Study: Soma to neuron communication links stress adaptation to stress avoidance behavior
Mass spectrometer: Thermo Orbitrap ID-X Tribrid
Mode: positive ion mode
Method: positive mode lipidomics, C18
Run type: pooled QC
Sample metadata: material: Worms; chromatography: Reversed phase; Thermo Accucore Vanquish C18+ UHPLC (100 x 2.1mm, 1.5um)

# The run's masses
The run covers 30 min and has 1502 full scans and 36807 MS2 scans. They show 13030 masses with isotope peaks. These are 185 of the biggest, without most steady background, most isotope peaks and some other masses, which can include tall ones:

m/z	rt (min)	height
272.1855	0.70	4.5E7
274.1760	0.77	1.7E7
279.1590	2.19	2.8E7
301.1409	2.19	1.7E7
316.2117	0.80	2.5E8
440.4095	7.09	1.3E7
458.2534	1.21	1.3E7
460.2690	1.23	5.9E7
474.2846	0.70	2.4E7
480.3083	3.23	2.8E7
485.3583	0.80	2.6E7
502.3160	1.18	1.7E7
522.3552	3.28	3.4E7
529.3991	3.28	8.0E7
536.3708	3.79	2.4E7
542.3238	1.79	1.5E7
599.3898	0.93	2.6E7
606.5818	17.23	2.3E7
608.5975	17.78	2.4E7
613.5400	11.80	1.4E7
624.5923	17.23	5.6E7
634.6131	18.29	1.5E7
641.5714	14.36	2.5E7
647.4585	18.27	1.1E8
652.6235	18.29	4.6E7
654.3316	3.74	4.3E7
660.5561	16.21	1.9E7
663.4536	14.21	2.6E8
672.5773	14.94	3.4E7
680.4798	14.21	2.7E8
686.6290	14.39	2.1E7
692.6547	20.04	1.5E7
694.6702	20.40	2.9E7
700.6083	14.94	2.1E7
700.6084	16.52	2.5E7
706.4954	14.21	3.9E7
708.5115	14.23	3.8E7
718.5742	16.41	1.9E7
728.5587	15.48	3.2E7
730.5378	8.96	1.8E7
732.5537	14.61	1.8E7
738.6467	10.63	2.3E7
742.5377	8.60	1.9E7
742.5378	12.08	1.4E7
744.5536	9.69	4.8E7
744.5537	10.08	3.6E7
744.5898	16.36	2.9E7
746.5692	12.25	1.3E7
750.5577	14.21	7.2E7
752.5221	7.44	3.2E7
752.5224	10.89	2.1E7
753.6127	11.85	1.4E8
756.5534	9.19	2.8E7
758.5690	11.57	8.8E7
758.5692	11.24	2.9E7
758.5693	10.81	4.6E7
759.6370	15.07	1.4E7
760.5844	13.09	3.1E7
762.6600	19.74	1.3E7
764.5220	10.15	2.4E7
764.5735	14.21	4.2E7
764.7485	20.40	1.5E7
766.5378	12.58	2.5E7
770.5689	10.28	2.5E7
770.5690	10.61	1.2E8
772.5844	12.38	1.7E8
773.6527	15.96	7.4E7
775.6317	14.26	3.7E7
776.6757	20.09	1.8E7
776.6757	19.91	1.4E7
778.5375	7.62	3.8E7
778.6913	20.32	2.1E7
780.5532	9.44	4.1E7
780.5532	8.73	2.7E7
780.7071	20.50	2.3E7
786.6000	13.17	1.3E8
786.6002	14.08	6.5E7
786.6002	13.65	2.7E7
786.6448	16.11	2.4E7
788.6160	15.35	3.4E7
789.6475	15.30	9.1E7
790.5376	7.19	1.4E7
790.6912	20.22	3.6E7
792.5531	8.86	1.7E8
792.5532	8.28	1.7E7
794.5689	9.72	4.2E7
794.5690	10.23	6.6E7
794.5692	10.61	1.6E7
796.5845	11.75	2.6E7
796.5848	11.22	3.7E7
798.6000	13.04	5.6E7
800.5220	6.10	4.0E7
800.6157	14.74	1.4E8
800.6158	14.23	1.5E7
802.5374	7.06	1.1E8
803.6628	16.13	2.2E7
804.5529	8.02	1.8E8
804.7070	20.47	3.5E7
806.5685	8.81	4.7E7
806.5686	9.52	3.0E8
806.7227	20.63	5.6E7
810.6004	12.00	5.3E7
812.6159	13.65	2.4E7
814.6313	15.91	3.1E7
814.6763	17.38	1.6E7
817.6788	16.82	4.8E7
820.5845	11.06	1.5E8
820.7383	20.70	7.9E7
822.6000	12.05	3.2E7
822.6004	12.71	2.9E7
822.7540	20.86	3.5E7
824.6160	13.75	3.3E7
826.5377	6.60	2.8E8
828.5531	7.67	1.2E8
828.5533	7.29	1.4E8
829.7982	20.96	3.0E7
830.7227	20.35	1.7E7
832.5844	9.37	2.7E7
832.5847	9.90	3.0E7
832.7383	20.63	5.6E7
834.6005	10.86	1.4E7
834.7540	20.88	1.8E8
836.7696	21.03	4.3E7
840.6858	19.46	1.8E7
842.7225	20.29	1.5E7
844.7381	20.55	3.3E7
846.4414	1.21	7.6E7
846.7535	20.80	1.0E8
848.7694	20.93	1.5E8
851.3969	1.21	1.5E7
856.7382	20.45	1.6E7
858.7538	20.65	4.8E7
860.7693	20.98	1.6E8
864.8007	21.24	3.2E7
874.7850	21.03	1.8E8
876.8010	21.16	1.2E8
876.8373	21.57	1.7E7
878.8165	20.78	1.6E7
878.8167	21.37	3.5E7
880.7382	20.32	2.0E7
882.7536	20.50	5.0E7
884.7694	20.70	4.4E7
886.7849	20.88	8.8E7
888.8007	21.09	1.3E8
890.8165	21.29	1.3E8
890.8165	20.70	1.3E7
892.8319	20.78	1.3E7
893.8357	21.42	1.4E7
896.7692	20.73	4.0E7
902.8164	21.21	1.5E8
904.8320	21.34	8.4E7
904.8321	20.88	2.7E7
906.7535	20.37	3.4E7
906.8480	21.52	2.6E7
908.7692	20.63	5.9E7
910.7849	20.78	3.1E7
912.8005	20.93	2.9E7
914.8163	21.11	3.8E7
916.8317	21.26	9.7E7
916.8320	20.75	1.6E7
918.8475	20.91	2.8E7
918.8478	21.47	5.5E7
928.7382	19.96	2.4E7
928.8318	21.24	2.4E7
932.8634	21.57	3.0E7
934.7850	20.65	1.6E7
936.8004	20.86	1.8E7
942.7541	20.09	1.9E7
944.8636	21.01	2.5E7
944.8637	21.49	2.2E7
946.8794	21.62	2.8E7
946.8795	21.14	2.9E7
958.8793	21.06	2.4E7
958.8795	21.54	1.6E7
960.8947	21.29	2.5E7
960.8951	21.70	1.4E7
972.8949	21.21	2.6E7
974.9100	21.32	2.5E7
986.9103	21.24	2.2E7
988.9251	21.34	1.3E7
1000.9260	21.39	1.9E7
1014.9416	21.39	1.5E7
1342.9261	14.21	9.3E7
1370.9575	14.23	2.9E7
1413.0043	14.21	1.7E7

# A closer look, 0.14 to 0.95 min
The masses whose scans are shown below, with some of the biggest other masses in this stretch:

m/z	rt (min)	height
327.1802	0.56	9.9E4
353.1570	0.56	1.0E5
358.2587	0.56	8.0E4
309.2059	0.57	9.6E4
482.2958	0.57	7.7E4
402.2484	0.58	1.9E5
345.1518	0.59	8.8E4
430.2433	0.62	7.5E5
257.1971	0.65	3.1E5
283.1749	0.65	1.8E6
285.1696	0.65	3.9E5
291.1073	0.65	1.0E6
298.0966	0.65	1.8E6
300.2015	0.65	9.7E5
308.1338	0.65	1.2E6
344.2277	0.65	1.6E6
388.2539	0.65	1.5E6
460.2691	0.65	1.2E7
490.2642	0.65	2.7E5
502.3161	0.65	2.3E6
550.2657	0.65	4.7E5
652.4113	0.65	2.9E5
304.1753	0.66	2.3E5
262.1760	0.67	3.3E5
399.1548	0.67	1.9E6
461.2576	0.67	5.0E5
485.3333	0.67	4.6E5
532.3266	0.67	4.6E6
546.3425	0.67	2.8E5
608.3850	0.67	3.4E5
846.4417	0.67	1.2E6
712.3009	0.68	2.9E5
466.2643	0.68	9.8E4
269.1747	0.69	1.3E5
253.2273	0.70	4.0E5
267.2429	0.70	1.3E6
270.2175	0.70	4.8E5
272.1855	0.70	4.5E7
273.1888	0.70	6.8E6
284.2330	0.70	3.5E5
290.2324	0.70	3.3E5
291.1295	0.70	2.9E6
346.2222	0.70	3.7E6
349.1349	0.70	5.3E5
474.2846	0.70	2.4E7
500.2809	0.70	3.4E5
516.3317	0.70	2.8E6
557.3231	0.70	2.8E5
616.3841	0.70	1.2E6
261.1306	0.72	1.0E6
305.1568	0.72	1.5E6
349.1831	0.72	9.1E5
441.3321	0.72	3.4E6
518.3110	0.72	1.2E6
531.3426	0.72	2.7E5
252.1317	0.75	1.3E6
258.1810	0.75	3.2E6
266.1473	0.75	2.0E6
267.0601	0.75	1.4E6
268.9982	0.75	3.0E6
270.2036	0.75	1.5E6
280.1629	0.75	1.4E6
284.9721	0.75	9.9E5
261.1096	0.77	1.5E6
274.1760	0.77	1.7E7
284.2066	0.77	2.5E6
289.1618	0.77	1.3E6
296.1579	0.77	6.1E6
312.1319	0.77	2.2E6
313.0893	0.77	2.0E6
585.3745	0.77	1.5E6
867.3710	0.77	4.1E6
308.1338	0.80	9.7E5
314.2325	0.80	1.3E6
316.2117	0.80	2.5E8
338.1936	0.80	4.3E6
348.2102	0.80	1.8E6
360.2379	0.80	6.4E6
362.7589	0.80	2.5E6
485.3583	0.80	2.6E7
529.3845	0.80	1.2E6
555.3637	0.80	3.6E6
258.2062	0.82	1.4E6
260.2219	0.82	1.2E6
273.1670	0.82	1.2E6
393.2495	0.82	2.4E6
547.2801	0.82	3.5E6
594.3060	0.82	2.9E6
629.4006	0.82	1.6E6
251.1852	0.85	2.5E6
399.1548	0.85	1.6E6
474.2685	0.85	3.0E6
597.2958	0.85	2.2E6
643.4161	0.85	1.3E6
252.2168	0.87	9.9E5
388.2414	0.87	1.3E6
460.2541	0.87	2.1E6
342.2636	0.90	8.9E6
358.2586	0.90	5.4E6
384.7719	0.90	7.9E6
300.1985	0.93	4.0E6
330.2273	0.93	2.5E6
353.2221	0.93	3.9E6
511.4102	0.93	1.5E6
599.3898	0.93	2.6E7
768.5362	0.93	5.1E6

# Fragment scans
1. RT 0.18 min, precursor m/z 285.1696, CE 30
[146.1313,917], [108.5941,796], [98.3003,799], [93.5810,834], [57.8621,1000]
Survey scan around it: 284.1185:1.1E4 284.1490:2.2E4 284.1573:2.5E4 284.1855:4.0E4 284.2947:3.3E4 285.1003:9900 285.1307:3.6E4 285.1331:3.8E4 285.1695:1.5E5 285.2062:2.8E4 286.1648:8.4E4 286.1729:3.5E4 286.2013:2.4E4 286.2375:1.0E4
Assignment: Tentative composition C15H25O5+. Another ion of the same compound would help confirm this. Some main peaks are unassigned, so the spectrum may be mixed.

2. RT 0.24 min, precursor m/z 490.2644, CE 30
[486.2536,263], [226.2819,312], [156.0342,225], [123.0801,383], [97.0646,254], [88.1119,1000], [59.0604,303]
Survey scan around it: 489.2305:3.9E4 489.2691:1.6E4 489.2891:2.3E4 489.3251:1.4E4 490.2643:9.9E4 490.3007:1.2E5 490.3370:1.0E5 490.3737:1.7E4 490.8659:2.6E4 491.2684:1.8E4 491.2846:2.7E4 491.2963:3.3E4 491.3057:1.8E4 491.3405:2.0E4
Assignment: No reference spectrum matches. No formula scored well. Low-mass fragments fit 123.0801 C8H11O+, 97.0646 C6H9O+, 88.1119 C5H14N+, 59.0604 C2H7N2+. The spectrum may be mixed.

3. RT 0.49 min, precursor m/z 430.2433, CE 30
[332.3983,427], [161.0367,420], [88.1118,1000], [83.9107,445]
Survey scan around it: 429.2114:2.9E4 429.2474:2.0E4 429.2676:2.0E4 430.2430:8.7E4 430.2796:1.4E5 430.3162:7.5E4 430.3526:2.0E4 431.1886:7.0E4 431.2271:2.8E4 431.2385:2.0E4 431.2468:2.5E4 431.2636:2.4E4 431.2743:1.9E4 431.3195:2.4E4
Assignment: Composition C21H36NO8+; not identified further. This scan alone may not settle the call. Some main peaks are unassigned, so the spectrum may be mixed. The spectrum may be mixed.

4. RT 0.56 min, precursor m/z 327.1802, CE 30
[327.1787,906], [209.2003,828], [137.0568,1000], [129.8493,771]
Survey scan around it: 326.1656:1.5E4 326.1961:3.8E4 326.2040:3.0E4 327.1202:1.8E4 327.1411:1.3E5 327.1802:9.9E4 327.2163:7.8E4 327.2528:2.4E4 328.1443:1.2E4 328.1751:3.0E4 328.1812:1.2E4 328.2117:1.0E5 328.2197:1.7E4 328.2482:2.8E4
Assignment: Tentative composition C17H27O6+. This scan alone may not settle the call. Some main peaks are unassigned, so the spectrum may be mixed. The spectrum may be mixed.

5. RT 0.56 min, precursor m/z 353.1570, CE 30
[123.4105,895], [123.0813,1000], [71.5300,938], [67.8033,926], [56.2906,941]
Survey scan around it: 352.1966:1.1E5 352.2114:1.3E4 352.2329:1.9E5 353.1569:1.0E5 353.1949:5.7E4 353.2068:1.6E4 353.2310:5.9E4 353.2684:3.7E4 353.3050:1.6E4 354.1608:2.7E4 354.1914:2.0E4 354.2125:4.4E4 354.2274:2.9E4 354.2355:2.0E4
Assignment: Tentative composition C16H26NaO7+. Another ion of the same compound would help confirm this. Some main peaks are unassigned, so the spectrum may be mixed. The spectrum may be mixed.

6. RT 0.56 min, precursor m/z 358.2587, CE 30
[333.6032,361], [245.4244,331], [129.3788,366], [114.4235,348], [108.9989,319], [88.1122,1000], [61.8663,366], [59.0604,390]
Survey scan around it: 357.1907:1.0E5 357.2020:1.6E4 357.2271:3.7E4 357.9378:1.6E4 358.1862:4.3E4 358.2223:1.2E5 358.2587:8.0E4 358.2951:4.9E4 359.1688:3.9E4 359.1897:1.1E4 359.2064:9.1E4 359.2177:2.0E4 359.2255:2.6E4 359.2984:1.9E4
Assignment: Tentative composition C19H36NO5+. Some main peaks are unassigned, so the spectrum may be mixed. The spectrum may be mixed.

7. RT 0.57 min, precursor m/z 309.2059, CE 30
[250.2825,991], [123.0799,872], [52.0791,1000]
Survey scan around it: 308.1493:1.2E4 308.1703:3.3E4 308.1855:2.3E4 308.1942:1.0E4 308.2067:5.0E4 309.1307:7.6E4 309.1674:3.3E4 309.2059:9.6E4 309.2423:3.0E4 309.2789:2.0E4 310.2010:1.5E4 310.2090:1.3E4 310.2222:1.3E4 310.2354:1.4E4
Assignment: Tentative composition C18H29O4+. This scan alone may not settle the call. The spectrum may be mixed.

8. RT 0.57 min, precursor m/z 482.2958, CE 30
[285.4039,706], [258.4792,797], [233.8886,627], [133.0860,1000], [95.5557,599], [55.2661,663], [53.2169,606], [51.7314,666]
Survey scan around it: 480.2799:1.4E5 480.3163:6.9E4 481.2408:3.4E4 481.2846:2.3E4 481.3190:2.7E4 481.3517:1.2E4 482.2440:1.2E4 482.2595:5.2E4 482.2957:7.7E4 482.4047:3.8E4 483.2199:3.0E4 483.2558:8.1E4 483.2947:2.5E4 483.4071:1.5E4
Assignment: Composition C22H44NO10+; not identified further. This scan alone may not settle the call. Some main peaks are unassigned, so the spectrum may be mixed. The spectrum may be mixed.

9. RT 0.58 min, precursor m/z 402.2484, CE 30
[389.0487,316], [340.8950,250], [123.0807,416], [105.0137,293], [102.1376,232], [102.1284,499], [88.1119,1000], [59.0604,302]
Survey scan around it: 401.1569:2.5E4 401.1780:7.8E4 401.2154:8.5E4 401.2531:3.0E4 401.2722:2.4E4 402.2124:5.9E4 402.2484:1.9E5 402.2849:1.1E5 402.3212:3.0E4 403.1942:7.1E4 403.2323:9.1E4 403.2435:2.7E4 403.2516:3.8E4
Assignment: Tentative composition C20H36NO7+. Another ion of the same compound would help confirm this. (p = 0.88) The spectrum may be mixed.
Assigned peaks: m/z 123.0807 C8H11O+; m/z 102.1284 C6H16N+; m/z 88.1119 C5H14N+

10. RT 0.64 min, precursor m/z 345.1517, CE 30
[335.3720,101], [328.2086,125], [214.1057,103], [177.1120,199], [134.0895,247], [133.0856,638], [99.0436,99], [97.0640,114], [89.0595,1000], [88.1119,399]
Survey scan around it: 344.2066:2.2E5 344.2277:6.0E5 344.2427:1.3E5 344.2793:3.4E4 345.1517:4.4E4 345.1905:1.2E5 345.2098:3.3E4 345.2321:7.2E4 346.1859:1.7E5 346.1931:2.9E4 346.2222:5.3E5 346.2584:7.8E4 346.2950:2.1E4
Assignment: Tentative composition C14H26NaO8+. The call may need more than this one scan. (p = 0.55) The spectrum may be mixed.
Assigned peaks: m/z 177.1120 C8H17O4+; m/z 133.0856 C6H13O3+; m/z 99.0436 C5H7O2+; m/z 97.0640 C6H9O+; m/z 89.0595 C4H9O2+

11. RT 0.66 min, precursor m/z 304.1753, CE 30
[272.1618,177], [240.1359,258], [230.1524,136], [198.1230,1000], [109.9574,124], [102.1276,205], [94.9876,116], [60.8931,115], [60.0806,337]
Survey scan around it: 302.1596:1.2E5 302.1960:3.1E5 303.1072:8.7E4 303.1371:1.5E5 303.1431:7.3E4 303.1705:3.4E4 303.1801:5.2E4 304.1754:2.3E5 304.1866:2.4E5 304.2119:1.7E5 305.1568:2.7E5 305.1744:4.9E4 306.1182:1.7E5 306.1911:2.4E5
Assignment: Tentative composition C14H26NO6+. Another ion of the same compound would help confirm this. Some main peaks are unassigned, so the spectrum may be mixed. The spectrum may be mixed.

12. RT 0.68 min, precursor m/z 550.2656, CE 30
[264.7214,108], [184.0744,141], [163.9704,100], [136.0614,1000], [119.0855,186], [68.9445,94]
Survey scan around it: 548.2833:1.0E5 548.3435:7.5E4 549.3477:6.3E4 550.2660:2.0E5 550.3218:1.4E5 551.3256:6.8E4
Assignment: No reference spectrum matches. No formula scored well. Low-mass fragments fit 136.0614 C5H6N5+, 119.0855 C9H11+.

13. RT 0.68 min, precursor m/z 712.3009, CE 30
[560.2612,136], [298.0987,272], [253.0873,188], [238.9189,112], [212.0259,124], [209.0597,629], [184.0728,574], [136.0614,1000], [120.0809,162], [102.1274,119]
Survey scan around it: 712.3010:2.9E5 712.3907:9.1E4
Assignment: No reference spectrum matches. No formula scored well. Low-mass fragments fit 136.0614 C5H6N5+, 120.0809 C8H10N+, 102.1274 C6H16N+.

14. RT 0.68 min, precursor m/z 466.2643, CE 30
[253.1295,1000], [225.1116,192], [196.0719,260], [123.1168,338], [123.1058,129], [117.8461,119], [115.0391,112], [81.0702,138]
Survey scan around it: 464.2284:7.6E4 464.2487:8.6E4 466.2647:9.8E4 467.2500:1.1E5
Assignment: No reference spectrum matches. No formula scored well. Low-mass fragments fit 123.1168 C9H15+, 115.0391 C5H7O3+.

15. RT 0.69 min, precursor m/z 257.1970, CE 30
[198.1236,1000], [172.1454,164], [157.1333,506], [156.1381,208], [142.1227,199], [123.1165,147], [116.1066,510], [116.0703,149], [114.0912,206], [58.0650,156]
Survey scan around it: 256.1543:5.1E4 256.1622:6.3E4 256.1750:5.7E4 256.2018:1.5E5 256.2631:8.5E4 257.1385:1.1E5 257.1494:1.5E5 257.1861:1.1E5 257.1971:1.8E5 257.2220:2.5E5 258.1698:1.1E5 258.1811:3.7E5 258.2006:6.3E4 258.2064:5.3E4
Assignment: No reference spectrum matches. No formula scored well. Losses from the precursor: C3H9N to 198.1236. Low-mass fragments fit 157.1333 C8H17N2O+, 156.1381 C9H18NO+, 142.1227 C8H16NO+, 123.1165 C9H15+, 116.1066 C6H14NO+, 116.0703 C5H10NO2+, 114.0912 C6H12NO+, 58.0650 C3H8N+. The spectrum may be mixed.

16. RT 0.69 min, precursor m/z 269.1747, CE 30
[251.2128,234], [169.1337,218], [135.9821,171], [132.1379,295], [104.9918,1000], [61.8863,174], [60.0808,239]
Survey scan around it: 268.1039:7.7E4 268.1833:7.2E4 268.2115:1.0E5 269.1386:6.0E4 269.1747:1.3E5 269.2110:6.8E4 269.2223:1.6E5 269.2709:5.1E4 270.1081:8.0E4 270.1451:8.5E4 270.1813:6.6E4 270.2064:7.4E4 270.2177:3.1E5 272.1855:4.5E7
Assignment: Tentative composition C15H25O4+. This scan alone may not settle the call. The spectrum may be mixed.

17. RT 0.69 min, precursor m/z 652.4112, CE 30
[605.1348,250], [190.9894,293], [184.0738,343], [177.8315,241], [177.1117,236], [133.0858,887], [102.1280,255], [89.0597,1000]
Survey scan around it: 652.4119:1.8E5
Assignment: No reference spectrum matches. No formula scored well. Low-mass fragments fit 133.0858 C6H13O3+, 102.1280 C6H16N+, 89.0597 C4H9O2+.

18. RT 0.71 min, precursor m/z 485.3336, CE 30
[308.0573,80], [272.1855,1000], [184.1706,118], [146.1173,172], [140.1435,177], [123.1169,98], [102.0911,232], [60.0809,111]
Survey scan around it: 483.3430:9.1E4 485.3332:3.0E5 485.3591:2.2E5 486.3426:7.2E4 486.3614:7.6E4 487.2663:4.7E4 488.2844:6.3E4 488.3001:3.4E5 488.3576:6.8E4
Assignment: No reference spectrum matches. Tentative formulas, best first: C24H45N4O6+ 0.39. Low-mass fragments fit 146.1173 C7H16NO2+, 140.1435 C9H18N+, 123.1169 C9H15+, 102.0911 C5H12NO+, 60.0809 C3H10N+.

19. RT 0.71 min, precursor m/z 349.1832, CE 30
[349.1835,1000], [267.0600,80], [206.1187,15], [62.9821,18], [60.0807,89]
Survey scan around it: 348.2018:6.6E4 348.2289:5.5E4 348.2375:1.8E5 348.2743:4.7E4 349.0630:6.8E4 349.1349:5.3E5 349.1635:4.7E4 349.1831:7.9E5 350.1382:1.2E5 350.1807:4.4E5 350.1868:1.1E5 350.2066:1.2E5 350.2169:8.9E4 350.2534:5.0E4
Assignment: Composition C14H30NaO8+; not identified further. Another ion of the same compound would help confirm this.

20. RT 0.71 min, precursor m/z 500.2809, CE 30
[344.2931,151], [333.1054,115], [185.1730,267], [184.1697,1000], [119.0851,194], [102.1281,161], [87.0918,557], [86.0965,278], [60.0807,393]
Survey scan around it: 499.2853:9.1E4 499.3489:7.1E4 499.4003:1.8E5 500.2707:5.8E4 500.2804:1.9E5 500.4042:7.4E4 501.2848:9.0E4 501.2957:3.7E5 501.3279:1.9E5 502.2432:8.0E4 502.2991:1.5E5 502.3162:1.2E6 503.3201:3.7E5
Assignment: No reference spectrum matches. No formula scored well. Low-mass fragments fit 119.0851 C9H11+, 87.0918 C4H11N2+, 86.0965 C5H12N+, 60.0807 C3H10N+.

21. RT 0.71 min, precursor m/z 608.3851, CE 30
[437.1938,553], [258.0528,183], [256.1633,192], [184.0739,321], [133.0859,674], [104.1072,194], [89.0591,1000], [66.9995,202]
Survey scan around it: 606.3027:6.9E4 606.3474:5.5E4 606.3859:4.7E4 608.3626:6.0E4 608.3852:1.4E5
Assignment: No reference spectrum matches. No formula scored well. Low-mass fragments fit 133.0859 C6H13O3+, 104.1072 C5H14NO+, 89.0591 C4H9O2+.

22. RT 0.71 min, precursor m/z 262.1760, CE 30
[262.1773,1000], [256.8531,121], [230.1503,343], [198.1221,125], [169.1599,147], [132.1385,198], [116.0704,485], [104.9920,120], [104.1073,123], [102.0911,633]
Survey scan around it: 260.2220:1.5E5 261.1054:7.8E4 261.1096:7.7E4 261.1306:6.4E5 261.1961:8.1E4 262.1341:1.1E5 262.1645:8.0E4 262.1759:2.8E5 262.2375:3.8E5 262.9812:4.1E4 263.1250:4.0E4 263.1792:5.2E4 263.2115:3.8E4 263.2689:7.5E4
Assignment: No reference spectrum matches. No formula scored well. Losses from the precursor: CH4O to 230.1503. Low-mass fragments fit 116.0704 C5H10NO2+, 102.0911 C5H12NO+. The spectrum may be mixed.

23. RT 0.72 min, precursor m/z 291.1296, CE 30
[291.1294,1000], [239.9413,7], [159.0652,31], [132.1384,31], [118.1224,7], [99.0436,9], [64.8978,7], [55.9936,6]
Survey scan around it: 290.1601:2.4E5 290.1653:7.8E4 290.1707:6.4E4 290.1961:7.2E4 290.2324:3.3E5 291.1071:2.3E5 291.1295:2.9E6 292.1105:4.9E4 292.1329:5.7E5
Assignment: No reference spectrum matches. Tentative formulas, best first: C10H19N4O6+ 0.82. Top candidate: [M+H]+ of C10H18N4O6. Under C10H19N4O6+: fragments: 159.0652 C7H11O4+, 132.1384 C7H18NO+, 118.1224 C6H16NO+, 99.0436 C5H7O2+.

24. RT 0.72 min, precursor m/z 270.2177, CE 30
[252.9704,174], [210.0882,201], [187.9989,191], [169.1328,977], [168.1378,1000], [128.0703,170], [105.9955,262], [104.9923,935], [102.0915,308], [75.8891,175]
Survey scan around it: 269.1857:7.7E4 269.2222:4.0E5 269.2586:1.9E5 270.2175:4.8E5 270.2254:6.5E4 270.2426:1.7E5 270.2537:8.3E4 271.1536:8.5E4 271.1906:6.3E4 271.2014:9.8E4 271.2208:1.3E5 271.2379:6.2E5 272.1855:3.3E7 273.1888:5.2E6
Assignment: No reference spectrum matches. No formula scored well. Low-mass fragments fit 169.1328 C9H17N2O+, 168.1378 C10H18NO+, 128.0703 C6H10NO2+, 102.0915 C5H12NO+.

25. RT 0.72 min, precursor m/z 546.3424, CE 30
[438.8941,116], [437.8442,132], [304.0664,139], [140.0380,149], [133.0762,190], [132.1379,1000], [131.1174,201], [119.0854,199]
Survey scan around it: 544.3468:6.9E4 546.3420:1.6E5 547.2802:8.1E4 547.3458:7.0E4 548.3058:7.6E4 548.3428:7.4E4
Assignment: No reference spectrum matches. No formula scored well. Low-mass fragments fit 133.0762 C8H9N2+, 132.1379 C7H18NO+, 131.1174 C6H15N2O+, 119.0854 C9H11+.

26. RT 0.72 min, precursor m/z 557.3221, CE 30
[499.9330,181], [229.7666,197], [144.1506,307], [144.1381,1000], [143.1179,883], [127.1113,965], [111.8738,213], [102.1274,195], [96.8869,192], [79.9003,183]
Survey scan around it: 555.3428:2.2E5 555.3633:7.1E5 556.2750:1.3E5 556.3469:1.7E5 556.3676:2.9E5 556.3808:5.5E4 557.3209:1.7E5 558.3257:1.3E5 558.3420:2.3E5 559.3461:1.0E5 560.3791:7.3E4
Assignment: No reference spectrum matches. No formula scored well. Low-mass fragments fit 144.1381 C8H18NO+, 143.1179 C7H15N2O+, 127.1113 C8H15O+, 102.1274 C6H16N+.

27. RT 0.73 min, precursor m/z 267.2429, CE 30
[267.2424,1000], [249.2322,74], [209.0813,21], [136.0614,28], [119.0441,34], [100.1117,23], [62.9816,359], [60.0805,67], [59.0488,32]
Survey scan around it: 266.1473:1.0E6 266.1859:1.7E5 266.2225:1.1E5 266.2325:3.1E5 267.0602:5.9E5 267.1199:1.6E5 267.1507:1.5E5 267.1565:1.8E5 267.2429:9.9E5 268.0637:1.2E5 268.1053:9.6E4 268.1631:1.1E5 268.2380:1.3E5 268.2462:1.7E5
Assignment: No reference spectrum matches. No formula scored well. Low-mass fragments fit 100.1117 C6H14N+, 60.0805 C3H10N+, 59.0488 C3H7O+. The spectrum may be mixed.

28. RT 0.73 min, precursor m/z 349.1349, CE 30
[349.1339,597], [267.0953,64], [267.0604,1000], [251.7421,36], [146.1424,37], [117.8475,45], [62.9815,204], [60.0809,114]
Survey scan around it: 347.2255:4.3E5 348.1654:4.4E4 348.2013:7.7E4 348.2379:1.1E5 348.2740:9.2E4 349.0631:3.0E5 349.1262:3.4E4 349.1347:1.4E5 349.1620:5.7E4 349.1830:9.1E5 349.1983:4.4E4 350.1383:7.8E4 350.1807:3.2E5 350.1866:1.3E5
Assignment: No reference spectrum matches. No formula scored well. Low-mass fragments fit 60.0809 C3H10N+. The spectrum may be mixed.

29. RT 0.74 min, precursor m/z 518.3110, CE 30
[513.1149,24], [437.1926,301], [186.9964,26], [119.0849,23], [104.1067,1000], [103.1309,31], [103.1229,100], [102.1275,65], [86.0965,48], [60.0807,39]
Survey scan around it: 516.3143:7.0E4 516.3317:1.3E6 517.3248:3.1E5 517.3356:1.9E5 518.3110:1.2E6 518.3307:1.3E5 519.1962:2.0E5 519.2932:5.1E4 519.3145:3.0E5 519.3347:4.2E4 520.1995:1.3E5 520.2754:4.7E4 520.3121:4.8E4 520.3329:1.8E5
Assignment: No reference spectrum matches. No formula scored well. Low-mass fragments fit 104.1067 C5H14NO+, 103.1229 C5H15N2+, 102.1275 C6H16N+.

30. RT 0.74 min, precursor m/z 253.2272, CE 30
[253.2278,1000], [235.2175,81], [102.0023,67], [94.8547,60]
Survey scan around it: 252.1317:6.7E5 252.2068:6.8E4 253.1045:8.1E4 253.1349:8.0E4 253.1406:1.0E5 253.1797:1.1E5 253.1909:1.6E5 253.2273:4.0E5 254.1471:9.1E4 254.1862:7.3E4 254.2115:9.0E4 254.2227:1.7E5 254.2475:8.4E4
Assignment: Composition C15H29N2O+; not identified further. This scan alone may not settle the call. The spectrum may be mixed.

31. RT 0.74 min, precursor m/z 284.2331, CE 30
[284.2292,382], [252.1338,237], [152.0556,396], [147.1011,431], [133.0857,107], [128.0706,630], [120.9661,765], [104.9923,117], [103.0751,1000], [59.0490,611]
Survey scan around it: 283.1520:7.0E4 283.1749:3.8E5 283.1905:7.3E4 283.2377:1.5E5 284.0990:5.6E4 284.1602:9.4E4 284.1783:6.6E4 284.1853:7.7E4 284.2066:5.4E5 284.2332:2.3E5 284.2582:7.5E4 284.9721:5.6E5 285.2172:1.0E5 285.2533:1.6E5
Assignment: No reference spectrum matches. No formula scored well. Low-mass fragments fit 128.0706 C6H10NO2+, 103.0751 C5H11O2+, 59.0490 C3H7O+. The spectrum may be mixed.

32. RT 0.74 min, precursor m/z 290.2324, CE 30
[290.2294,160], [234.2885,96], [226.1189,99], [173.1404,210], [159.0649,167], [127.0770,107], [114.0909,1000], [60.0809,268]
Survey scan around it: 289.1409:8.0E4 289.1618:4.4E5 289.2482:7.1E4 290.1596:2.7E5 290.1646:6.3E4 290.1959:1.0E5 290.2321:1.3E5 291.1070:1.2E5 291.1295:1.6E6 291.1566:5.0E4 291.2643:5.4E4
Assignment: Tentative composition C15H32NO4+. Another ion of the same compound would help confirm this. (p = 0.74) The spectrum may be mixed.
Assigned peaks: m/z 290.2294 C15H32NO4+ (precursor); m/z 159.0649 C7H11O4+; m/z 114.0909 C6H12NO+; m/z 60.0809 C3H10N+

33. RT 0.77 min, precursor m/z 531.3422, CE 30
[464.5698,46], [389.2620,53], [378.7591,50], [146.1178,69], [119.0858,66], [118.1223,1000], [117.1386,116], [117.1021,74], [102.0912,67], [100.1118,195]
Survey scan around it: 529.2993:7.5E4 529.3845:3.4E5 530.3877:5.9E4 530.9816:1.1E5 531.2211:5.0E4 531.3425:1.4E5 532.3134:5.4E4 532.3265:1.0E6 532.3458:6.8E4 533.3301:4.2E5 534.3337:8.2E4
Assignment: Tentative composition C30H47N2O6+. Another ion of the same compound would help confirm this. (p = 0.70) The spectrum may be mixed.
Assigned peaks: m/z 146.1178 C7H16NO2+; m/z 119.0858 C9H11+; m/z 118.1223 C6H16NO+; m/z 117.1386 C6H17N2+; m/z 117.1021 C5H13N2O+; m/z 102.0912 C5H12NO+; m/z 100.1118 C6H14N+

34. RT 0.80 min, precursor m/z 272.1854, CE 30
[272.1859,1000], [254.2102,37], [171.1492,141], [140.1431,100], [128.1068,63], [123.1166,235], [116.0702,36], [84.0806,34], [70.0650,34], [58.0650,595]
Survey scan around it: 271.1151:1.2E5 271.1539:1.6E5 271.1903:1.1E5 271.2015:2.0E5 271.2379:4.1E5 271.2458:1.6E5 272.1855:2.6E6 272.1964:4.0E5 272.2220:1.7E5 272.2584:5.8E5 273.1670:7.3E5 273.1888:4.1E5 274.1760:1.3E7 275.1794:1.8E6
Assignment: Likely formula C14H25NO4 ([M+H]+, ion C14H26NO4+). (p = 0.93).
Candidates for C14H25NO4 [M+H]+, with the chance of each: 0.25 COC(=O)CCC(=O)OC1CC(C)(C)NC(C)(C)C1; 0.23 CC1(C)CC(OC(=O)CCCC(=O)O)CC(C)(C)N1; 0.04 CC(CC(=O)OC1CC(C)(C)NC(C)(C)C1)C(=O)O; 0.48 not listed
Assigned peaks: m/z 272.1859 C14H26NO4+ (precursor); m/z 140.1431 C9H18N+; m/z 128.1068 C7H14NO+; m/z 123.1166 C9H15+; m/z 116.0702 C5H10NO2+; m/z 84.0806 C5H10N+; m/z 70.0650 C4H8N+; m/z 58.0650 C3H8N+

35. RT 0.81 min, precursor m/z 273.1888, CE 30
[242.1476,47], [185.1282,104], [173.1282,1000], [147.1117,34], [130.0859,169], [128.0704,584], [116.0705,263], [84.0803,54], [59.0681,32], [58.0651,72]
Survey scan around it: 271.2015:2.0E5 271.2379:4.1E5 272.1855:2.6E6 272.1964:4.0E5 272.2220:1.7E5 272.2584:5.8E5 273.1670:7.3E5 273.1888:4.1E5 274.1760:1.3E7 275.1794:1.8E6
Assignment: Composition C14H26NO4+; not identified further. The selected precursor is its M+1 isotope peak. The spectrum may be mixed.

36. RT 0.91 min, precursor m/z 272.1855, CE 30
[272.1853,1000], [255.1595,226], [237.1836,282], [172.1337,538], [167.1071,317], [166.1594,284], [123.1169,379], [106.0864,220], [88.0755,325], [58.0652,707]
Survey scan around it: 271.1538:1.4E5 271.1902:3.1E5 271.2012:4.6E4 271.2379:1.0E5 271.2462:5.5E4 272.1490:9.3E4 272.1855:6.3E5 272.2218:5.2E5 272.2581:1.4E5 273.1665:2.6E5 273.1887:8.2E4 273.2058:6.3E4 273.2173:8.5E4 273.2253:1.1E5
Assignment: Composition C14H26NO4+; not identified further. (p = 0.95).
Assigned peaks: m/z 272.1853 C14H26NO4+ (precursor); m/z 255.1595 C14H23O4+; m/z 172.1337 C9H18NO2+; m/z 167.1071 C10H15O2+; m/z 166.1594 C11H20N+; m/z 123.1169 C9H15+; m/z 106.0864 C4H12NO2+; m/z 88.0755 C4H10NO+; m/z 58.0652 C3H8N+

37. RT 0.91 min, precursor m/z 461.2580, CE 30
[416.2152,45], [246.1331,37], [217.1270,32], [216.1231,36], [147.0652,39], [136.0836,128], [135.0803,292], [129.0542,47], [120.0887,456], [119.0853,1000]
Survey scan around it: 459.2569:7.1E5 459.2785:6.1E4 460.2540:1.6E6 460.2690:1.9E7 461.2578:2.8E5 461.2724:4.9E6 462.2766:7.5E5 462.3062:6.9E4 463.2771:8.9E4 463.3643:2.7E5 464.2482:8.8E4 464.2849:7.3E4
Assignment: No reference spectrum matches. No formula scored well. Low-mass fragments fit 135.0803 C9H11O+, 119.0853 C9H11+. The spectrum may be mixed.

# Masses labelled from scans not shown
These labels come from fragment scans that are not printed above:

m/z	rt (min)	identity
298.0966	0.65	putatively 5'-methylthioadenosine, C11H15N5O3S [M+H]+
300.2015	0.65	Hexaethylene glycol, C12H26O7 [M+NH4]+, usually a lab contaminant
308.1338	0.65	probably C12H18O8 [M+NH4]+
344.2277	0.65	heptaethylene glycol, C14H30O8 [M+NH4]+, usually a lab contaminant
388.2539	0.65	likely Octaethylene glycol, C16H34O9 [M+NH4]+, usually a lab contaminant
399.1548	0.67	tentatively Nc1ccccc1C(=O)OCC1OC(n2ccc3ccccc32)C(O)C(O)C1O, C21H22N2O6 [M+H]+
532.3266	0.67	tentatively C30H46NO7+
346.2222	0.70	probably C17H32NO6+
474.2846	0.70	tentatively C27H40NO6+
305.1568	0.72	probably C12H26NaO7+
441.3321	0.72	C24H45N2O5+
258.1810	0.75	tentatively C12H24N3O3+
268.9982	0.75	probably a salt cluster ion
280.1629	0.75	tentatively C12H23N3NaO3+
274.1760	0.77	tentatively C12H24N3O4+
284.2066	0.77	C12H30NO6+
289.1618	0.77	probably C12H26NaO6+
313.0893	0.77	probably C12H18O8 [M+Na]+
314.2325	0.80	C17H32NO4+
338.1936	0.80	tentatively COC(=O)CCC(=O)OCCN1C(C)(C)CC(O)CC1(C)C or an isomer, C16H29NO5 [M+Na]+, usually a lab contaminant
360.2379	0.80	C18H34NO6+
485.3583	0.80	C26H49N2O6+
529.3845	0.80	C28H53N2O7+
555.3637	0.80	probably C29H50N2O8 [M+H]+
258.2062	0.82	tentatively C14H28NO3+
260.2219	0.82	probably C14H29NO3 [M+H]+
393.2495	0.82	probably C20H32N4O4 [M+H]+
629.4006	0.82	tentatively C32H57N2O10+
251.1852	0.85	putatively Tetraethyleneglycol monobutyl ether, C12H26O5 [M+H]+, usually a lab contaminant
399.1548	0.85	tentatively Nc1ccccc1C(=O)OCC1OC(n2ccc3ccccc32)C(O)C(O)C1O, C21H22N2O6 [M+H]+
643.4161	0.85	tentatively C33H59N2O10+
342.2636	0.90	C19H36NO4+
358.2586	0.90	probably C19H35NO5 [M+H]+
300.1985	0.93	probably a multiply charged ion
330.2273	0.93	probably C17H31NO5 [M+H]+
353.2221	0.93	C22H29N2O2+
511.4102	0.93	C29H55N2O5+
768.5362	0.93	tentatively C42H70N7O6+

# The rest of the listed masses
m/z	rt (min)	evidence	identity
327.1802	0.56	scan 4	tentatively C17H27O6+ (the spectrum may be mixed)
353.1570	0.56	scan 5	tentatively C16H26NaO7+ (the spectrum may be mixed)
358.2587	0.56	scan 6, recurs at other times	tentatively C19H36NO5+ (the spectrum may be mixed) (perhaps background, or a peak's tail)
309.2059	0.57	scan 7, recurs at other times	tentatively C18H29O4+ (the spectrum may be mixed) (perhaps background, or a peak's tail)
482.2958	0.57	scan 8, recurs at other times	probably C22H44NO10+ (the spectrum may be mixed) (perhaps background, or a peak's tail)
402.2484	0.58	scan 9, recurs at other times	tentatively C20H36NO7+ (the spectrum may be mixed) (perhaps background, or a peak's tail)
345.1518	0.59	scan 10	tentatively C14H26NaO8+ (the spectrum may be mixed)
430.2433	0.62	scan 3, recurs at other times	probably C21H36NO8+ (the spectrum may be mixed) (perhaps background, or a peak's tail)
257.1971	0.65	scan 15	unlabelled
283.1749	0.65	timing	probably [M+H]+ of the molecule that gives 300.2015 (Hexaethylene glycol), usually a lab contaminant
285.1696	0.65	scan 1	tentatively C15H25O5+ (the spectrum may be mixed)
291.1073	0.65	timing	probably [M+H]+ of the molecule that gives 308.1338 (C12H18O8)
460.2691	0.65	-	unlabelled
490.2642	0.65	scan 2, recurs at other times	unlabelled (perhaps background, or a peak's tail)
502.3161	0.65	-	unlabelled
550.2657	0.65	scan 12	unlabelled
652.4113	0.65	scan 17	unlabelled
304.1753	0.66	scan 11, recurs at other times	tentatively C14H26NO6+ (the spectrum may be mixed) (perhaps background, or a peak's tail)
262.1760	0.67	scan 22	unlabelled
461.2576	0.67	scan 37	unlabelled
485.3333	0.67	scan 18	unlabelled
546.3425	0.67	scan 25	unlabelled
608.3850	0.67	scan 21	unlabelled
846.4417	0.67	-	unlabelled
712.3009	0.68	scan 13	unlabelled
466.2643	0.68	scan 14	unlabelled
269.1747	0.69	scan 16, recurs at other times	tentatively C15H25O4+ (the spectrum may be mixed) (perhaps background, or a peak's tail)
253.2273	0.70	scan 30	probably C15H29N2O+ (the spectrum may be mixed)
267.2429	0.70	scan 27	unlabelled
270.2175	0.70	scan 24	unlabelled
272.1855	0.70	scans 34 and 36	probably C14H25NO4 [M+H]+
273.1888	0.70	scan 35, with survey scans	probably an isotope peak of 272.1855
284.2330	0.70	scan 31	unlabelled
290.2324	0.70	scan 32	tentatively C15H32NO4+ (the spectrum may be mixed)
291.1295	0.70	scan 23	unlabelled
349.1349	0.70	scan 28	unlabelled
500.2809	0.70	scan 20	unlabelled
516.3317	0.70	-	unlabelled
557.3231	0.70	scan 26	unlabelled
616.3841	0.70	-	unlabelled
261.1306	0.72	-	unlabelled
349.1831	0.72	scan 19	probably C14H30NaO8+
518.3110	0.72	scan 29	unlabelled
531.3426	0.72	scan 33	tentatively C30H47N2O6+ (the spectrum may be mixed)
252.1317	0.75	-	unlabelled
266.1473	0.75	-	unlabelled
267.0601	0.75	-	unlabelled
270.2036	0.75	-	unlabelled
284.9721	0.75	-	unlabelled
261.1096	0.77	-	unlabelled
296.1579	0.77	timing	probably [M+Na]+ of the molecule that gives 274.1760 (tentatively C12H23N3O4)
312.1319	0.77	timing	probably [M+K]+ of the molecule that gives 274.1760 (tentatively C12H23N3O4)
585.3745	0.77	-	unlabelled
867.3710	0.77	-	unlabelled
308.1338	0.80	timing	probably [M+NH4]+ of the molecule that gives 313.0893 (C12H18O8)
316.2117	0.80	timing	probably [M+H]+ of the molecule that gives 338.1936 (tentatively COC(=O)CCC(=O)OCCN1C(C)(C)CC(O)CC1(C)C or an isomer), usually a lab contaminant
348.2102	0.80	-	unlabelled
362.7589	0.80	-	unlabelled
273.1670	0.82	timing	probably [M+Na]+ of the molecule that gives 251.1852 (putatively Tetraethyleneglycol monobutyl ether), usually a lab contaminant
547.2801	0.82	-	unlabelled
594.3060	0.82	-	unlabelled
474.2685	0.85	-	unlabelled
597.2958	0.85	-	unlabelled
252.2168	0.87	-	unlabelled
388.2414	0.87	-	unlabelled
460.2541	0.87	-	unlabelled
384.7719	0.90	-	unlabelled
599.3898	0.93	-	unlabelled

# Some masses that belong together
- At 0.65 min, 2 masses probably come from one molecule, Hexaethylene glycol (C12H26O7), usually a lab contaminant: 300.2015 [M+NH4]+ and 283.1749 [M+H]+.
- At 0.65 min, 2 masses probably come from one molecule, C12H18O8: 308.1338 [M+NH4]+ and 291.1073 [M+H]+.
- At 0.77 min, 2 masses probably come from one molecule, C12H18O8: 313.0893 [M+Na]+ and 308.1338 [M+NH4]+.
- At 0.77 min, 3 masses probably come from one molecule, C12H23N3O4: 274.1760 [M+H]+, 296.1579 [M+Na]+ and 312.1319 [M+K]+.
- At 0.80 min, 2 masses probably come from one molecule, tentatively COC(=O)CCC(=O)OCCN1C(C)(C)CC(O)CC1(C)C or an isomer (C16H29NO5), usually a lab contaminant: 338.1936 [M+Na]+ and 316.2117 [M+H]+.
- At 0.85 min, 2 masses probably come from one molecule, putatively Tetraethyleneglycol monobutyl ether (C12H26O5), usually a lab contaminant: 251.1852 [M+H]+ and 273.1670 [M+Na]+.